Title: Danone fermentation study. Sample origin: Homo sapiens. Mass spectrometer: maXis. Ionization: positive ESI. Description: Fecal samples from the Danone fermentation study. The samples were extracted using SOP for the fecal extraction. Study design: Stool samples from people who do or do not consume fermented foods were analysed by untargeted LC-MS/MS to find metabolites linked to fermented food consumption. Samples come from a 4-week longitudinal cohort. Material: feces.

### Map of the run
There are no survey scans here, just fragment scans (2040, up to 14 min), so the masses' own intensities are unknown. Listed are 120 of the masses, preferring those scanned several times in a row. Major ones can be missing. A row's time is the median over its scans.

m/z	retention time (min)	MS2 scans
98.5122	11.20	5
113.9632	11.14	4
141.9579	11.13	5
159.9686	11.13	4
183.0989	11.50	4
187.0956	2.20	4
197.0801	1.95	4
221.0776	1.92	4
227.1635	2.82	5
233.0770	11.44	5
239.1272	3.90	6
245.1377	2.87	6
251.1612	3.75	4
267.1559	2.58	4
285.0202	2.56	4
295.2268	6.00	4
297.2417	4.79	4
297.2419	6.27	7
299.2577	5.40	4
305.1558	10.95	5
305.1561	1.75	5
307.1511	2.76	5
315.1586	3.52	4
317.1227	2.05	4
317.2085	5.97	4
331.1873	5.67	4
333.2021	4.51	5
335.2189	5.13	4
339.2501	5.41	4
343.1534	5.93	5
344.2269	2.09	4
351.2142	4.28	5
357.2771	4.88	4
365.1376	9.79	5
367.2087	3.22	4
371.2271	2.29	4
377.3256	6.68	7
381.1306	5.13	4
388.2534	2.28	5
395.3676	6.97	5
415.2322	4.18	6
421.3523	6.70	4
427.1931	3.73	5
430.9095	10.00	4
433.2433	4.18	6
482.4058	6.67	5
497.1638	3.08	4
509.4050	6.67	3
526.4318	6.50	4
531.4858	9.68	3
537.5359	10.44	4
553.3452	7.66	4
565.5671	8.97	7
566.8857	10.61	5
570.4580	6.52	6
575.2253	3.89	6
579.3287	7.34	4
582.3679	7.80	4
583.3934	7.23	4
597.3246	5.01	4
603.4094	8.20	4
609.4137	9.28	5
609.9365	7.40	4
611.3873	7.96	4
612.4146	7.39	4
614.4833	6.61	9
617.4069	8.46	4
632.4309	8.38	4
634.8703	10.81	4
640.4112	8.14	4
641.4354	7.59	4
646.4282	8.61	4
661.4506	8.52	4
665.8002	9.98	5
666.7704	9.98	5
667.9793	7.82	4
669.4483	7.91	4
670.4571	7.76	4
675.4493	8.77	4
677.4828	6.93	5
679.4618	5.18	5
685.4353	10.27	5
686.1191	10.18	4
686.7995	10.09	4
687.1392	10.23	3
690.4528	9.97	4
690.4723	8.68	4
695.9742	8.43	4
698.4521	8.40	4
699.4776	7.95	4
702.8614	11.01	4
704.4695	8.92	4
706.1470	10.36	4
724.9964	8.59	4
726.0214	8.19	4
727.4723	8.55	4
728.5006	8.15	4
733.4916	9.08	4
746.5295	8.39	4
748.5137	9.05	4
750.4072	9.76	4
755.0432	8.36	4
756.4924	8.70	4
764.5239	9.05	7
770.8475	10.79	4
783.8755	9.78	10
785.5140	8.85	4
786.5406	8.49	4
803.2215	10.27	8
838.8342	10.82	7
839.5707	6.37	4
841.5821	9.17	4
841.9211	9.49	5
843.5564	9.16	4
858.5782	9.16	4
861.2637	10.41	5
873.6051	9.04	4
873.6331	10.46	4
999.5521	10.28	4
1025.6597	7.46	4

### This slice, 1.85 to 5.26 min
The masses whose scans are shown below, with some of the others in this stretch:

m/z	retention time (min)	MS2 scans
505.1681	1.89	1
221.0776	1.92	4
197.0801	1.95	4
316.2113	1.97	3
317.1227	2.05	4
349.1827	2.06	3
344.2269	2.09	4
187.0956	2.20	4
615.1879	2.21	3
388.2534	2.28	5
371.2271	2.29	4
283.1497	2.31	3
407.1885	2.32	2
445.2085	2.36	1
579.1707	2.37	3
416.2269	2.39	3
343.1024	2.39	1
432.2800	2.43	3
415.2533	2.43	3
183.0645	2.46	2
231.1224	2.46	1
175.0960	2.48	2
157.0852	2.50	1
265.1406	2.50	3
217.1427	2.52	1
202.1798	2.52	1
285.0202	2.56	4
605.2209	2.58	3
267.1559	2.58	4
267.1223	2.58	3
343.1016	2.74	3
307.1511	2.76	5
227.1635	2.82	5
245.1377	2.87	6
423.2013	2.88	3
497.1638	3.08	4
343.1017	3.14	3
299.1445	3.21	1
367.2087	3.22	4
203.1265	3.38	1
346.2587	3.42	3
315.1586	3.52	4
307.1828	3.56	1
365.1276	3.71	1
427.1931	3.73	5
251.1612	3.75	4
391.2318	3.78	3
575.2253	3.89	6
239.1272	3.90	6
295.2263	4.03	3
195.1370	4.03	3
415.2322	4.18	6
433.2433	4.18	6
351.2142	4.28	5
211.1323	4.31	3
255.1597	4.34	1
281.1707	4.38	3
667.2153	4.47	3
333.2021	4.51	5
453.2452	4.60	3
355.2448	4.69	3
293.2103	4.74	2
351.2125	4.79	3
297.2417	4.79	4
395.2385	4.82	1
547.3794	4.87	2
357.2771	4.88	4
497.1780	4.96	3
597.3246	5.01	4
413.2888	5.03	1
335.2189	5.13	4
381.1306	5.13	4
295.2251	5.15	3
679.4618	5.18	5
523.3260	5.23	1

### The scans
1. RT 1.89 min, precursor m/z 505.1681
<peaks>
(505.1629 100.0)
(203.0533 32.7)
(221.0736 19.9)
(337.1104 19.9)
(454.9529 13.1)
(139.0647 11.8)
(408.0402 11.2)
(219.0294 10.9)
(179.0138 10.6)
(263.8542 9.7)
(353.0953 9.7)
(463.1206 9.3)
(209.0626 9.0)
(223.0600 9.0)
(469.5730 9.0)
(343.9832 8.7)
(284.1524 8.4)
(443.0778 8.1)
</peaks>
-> Neutral losses: C3H6 to 463.1206.

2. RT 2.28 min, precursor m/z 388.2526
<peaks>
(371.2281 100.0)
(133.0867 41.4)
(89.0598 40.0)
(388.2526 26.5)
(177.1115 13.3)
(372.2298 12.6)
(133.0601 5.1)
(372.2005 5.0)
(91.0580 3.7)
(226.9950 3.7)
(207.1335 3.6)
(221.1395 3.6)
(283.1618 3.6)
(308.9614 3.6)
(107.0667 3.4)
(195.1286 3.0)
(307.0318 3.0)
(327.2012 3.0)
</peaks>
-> [M+NH4]+ of C16H34O9, probably Octaethylene glycol, OCCOCCOCCOCCOCCOCCOCCOCCO. Class: Organooxygen compounds.
Possible structures for C16H34O9 [M+NH4]+ (probability):
- 0.87 Octaethylene glycol, OCCOCCOCCOCCOCCOCCOCCOCCO
- 0.13 none of these

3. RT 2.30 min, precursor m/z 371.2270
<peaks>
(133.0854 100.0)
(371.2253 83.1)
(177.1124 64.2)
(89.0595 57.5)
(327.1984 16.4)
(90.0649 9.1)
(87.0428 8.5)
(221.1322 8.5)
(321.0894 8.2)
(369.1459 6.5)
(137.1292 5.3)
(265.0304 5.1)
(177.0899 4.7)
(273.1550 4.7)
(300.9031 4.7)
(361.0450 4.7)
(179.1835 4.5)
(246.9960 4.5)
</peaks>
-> Elutes with scan 2, and the two masses fit one molecule, C16H34O9, as [M+NH4]+ there and [M+H]+ here. The ion is then C16H35O9+.

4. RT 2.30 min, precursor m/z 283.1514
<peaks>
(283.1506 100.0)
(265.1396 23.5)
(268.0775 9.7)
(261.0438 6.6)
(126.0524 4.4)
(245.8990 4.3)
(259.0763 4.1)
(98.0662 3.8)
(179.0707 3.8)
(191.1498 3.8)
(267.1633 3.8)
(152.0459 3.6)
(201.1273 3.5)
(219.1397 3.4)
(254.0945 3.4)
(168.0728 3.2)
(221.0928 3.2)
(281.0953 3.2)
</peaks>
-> Neutral losses: H2O to 265.1396.

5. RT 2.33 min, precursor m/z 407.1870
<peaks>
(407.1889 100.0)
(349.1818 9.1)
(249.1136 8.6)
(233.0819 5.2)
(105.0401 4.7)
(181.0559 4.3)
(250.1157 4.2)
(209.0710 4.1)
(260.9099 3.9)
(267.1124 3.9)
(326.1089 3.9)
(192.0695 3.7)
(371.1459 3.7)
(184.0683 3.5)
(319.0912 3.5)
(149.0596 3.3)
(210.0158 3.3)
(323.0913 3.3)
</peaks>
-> Best ion formula, uncertain: C16H32NaO10+. A better scan would help confirm this.

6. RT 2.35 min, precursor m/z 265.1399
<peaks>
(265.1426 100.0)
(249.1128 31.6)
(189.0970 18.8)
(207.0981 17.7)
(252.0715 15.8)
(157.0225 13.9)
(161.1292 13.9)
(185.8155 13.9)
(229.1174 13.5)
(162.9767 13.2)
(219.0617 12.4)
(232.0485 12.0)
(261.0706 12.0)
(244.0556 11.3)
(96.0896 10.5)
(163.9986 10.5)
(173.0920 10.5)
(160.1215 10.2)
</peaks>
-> Unknown.

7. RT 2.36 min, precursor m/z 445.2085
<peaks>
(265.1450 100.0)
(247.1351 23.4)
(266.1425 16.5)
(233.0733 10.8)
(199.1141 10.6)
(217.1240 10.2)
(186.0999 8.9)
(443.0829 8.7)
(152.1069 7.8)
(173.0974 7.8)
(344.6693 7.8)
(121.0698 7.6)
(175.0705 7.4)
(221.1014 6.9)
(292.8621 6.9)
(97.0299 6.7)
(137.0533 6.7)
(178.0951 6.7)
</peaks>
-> Neutral losses: C6H12O6 to 265.1450. Best ion formula, uncertain: C21H33O10+.

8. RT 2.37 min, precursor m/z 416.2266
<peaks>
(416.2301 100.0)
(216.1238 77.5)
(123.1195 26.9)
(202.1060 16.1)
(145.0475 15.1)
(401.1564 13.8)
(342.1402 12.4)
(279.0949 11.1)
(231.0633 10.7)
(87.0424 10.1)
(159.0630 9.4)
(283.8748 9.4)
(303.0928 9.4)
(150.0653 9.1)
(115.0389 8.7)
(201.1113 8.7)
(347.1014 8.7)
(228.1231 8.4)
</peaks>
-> Best ion formula, uncertain: C20H34NO8+. A better scan would help confirm this.

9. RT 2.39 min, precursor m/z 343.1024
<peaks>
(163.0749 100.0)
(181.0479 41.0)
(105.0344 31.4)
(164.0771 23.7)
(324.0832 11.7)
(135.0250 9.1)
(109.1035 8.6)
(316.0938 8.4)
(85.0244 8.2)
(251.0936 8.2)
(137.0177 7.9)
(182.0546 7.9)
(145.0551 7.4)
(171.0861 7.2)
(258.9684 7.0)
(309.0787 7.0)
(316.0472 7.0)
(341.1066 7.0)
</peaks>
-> Not annotated.

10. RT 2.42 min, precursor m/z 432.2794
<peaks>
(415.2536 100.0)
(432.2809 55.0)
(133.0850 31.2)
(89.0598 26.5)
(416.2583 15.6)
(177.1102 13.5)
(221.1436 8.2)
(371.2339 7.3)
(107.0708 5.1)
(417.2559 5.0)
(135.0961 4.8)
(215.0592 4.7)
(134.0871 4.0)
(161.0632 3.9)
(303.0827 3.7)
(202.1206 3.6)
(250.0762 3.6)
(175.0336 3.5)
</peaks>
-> Neutral losses: NH3 to 415.2536. [M+NH4]+ of C18H38O10; best candidate, uncertain: Nonaethylene glycol, OCCOCCOCCOCCOCCOCCOCCOCCOCCO. This ion alone may not settle the call.

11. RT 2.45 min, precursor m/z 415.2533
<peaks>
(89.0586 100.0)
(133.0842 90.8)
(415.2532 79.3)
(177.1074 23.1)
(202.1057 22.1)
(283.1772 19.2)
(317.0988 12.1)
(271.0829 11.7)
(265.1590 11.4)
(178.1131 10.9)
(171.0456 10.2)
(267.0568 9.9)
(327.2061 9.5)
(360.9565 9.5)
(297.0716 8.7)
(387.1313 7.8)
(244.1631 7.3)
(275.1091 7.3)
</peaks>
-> Elutes with scan 10, and the two masses fit one molecule, C18H38O10, as [M+NH4]+ there and [M+H]+ here. [M+H]+ of C18H38O10, probably Nonaethylene glycol, OCCOCCOCCOCCOCCOCCOCCOCCOCCO.

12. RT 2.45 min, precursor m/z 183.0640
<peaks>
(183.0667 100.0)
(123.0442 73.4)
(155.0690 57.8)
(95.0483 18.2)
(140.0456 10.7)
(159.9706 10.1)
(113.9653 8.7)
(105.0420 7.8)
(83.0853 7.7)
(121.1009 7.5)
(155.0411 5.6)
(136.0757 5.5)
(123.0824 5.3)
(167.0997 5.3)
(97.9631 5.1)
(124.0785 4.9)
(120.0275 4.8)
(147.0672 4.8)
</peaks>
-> Neutral losses: CO to 155.0690. By mass alone: 123.0442 C7H7O2+, 83.0853 C6H11+.

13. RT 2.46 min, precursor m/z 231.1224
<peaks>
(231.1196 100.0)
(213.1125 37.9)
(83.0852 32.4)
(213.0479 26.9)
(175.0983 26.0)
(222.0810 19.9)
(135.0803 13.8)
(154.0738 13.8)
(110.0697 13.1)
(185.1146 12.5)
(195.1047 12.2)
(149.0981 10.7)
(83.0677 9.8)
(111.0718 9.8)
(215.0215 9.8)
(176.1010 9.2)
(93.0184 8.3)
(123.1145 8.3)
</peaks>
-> Neutral losses: H2O to 213.1125. By mass alone: 83.0852 C6H11+.

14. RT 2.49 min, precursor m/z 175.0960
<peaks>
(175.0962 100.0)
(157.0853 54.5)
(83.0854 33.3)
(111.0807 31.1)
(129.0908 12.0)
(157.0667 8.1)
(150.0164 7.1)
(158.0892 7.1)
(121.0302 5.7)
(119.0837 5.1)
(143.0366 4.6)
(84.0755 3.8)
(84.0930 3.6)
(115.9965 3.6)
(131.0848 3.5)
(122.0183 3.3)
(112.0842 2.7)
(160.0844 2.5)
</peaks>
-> Neutral losses: H2O to 157.0853, CH2O2 to 129.0908, CH2O2 + H2O to 111.0807. Likely formula C8H14O4 ([M+H]+, ion C8H15O4+). A better scan would help confirm this.
Possible structures for C8H14O4 [M+H]+ (probability):
- 0.36 Suberic acid, O=C(O)CCCCCCC(=O)O
- 0.64 none of these

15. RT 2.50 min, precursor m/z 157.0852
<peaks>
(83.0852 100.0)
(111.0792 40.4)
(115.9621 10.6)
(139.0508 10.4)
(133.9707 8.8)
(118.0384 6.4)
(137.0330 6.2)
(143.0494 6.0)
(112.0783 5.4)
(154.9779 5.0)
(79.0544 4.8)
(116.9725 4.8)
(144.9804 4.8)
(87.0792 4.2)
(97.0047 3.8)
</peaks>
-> Appears at about the same time as scan 14, and together they fit one molecule, C8H14O4, as [M+H]+ there and [M+H-H2O]+ here. That would make the ion C8H13O3+.
Possible structures for C8H12O3 [M+H]+ (probability):
- 0.07 3,3,5-trimethyloxane-2,6-dione, CC1CC(C)(C)C(=O)OC1=O
- 0.06 3-methyl-3-propyloxolane-2,5-dione, CCCC1(C)CC(=O)OC1=O
- 0.03 3-methyl-4-propan-2-yloxolane-2,5-dione, CC(C)C1C(=O)OC(=O)C1C
- 0.84 none of these

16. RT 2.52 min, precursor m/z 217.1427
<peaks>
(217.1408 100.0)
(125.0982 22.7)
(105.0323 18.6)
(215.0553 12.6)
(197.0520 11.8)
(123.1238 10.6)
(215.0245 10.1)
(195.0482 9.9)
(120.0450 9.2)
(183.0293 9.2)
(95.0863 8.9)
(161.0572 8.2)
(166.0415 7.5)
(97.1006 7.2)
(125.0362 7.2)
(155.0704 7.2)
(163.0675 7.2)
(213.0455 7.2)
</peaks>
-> By mass alone: 97.1006 C7H13+, 95.0863 C7H11+.

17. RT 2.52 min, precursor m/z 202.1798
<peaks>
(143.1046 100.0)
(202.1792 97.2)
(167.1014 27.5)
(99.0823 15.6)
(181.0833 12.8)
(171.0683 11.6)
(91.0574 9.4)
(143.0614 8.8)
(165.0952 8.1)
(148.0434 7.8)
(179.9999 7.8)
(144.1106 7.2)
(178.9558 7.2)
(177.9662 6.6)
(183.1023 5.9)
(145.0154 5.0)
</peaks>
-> Best ion formula, uncertain: C11H24NO2+. Much of the strong signal is not assigned to this ion.

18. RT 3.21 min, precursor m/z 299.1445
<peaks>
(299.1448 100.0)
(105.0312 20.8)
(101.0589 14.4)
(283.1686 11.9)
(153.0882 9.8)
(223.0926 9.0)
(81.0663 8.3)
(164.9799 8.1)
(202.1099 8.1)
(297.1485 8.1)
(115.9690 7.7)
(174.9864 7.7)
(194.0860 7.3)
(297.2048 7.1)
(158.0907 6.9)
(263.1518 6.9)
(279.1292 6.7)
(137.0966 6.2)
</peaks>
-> By mass alone: 137.0966 C9H13O+.

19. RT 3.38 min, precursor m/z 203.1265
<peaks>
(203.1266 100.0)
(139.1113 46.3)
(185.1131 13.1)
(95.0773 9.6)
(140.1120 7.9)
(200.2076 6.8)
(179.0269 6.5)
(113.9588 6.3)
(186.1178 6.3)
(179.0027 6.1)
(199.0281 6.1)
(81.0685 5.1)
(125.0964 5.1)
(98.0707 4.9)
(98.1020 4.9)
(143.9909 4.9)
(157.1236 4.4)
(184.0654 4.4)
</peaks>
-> Neutral losses: CH2O2 + H2O to 139.1113. Composition C10H19O4+; not identified further. A better scan would help confirm this.

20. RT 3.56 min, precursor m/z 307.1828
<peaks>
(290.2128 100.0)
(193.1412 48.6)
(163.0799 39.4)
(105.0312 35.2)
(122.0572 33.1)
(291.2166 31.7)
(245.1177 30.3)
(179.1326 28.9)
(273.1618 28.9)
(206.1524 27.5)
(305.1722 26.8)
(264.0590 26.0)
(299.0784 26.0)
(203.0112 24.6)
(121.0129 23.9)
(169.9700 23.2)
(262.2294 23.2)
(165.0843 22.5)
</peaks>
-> No confident match or formula.

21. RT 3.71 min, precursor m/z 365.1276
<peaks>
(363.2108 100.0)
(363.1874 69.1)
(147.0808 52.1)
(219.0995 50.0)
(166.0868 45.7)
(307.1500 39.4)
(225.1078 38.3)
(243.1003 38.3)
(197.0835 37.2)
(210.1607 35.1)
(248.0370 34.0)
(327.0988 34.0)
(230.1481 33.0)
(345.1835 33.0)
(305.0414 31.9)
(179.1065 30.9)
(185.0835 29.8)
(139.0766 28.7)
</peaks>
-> By mass alone: 166.0868 C9H12NO2+.

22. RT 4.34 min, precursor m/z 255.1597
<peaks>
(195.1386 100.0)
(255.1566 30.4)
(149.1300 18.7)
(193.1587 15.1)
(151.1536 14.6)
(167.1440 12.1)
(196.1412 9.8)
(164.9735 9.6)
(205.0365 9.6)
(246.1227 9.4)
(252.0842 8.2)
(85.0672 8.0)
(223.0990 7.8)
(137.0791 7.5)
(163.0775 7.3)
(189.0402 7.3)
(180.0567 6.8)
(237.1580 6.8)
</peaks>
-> Neutral losses: C2H4O2 to 195.1386. Composition C14H23O4+; not identified further. A better scan would help confirm this.

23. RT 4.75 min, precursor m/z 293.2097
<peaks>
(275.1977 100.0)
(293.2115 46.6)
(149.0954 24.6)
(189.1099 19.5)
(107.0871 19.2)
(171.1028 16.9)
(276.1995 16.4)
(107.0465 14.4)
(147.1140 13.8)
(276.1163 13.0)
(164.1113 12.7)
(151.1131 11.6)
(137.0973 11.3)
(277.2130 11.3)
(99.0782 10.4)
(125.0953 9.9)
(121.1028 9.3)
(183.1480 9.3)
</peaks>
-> Neutral losses: H2O to 275.1977. Composition C18H29O3+; not identified further. A better scan would help confirm this.

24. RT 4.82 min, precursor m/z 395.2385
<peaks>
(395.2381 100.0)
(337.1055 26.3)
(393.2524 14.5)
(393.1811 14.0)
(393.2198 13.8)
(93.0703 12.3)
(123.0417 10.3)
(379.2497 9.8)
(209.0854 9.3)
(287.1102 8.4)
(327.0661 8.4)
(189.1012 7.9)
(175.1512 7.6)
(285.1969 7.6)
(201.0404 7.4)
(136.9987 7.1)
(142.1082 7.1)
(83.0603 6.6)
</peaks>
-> By mass alone: 142.1082 C5H12N5+, 93.0703 C7H9+, 83.0603 C4H7N2+.

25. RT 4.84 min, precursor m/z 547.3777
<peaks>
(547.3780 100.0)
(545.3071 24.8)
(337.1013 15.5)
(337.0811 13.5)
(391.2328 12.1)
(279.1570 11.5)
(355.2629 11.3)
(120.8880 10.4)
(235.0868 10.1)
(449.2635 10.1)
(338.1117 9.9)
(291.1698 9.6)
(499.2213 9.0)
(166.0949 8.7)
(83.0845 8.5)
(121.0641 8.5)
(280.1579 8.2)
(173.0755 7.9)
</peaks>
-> By mass alone: 83.0845 C6H11+.

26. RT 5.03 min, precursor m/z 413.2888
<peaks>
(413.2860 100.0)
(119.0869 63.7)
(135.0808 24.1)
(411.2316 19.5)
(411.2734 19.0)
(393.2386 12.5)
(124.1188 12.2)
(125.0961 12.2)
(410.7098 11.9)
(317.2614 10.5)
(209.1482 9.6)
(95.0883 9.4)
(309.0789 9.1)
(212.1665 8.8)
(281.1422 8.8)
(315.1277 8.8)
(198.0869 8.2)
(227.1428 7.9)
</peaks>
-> By mass alone: 135.0808 C9H11O+, 125.0961 C8H13O+.

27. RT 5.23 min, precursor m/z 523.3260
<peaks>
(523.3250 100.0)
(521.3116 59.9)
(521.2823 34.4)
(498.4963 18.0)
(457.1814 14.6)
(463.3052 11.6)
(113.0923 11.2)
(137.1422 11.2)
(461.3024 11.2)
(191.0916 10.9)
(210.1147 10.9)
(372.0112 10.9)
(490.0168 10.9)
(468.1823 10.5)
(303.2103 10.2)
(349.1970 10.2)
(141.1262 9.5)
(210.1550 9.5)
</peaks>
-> Neutral losses: C2H4O2 to 463.3052.

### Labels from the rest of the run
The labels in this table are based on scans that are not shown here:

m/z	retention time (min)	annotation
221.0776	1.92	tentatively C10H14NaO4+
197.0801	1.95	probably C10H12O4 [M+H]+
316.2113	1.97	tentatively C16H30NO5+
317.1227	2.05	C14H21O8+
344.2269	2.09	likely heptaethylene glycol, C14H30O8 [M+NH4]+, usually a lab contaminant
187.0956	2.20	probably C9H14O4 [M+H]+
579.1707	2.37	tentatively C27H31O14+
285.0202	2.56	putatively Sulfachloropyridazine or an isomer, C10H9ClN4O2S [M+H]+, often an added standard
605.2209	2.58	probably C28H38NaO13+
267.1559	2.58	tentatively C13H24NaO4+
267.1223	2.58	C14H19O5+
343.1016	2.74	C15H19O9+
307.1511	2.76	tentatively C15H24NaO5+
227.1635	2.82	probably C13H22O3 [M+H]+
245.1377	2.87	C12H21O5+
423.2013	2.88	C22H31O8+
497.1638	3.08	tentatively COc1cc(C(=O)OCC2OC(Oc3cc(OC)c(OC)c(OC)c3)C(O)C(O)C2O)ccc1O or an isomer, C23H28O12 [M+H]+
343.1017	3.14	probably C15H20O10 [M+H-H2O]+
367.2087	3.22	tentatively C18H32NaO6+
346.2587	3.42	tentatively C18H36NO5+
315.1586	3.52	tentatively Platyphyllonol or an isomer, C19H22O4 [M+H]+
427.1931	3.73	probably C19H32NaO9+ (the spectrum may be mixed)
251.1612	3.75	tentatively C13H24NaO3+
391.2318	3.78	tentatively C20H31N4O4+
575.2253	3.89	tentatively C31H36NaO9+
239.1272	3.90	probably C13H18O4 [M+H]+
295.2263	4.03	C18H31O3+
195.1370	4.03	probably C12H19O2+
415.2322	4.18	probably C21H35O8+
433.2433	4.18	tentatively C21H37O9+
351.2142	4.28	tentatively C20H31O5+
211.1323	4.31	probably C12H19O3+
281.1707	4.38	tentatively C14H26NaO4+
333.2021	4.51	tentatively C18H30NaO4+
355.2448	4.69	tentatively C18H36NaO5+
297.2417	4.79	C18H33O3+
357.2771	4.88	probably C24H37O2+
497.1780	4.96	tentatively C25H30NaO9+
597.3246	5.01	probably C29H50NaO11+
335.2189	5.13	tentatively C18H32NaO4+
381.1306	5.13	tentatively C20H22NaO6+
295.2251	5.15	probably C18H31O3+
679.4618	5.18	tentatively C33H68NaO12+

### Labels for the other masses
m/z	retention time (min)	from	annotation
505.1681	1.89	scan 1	unknown
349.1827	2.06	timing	probably [M+Na]+ of the molecule that gives 344.2269 (likely heptaethylene glycol), usually a lab contaminant
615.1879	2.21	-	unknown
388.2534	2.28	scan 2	likely Octaethylene glycol, C16H34O9 [M+NH4]+, usually a lab contaminant
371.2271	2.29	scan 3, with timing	probably [M+H]+ of the molecule that gives 388.2534 (likely Octaethylene glycol), usually a lab contaminant
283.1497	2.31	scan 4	unknown
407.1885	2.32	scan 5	tentatively C16H32NaO10+
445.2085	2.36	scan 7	tentatively C21H33O10+
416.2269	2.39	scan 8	tentatively C20H34NO8+
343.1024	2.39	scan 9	unknown
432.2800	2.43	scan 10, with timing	probably [M+NH4]+ of the molecule that gives 415.2533 (likely Nonaethylene glycol), usually a lab contaminant
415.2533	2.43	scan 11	likely Nonaethylene glycol, C18H38O10 [M+H]+, usually a lab contaminant
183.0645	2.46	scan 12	unknown
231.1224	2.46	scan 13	unknown
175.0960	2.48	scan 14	probably C8H14O4 [M+H]+
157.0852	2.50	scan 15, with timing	probably [M+H-H2O]+ of the molecule that gives 175.0960 (C8H14O4)
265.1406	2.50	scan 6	unknown
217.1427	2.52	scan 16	unknown
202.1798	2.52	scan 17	tentatively C11H24NO2+ (the spectrum may be mixed)
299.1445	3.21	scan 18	unknown
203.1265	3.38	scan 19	probably C10H19O4+
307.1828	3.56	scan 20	unknown
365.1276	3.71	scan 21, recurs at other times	unknown (perhaps background, or a peak's tail)
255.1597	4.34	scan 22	probably C14H23O4+
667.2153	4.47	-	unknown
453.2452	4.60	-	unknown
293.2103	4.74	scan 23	probably C18H29O3+
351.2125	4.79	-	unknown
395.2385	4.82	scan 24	unknown
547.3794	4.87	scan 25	unknown
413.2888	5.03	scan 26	unknown
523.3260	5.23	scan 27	unknown

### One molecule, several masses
- At 2.09 min, 2 masses probably come from one molecule, likely heptaethylene glycol (C14H30O8), usually a lab contaminant: 344.2269 [M+NH4]+ and 349.1827 [M+Na]+.
- At 2.28 min, 2 masses probably come from one molecule, likely Octaethylene glycol (C16H34O9), usually a lab contaminant: 388.2534 [M+NH4]+ and 371.2271 [M+H]+.
- At 2.43 min, 2 masses probably come from one molecule, likely Nonaethylene glycol (C18H38O10), usually a lab contaminant: 415.2533 [M+H]+ and 432.2800 [M+NH4]+.
- At 2.48 min, 2 masses probably come from one molecule, C8H14O4: 175.0960 [M+H]+ and 157.0852 [M+H-H2O]+.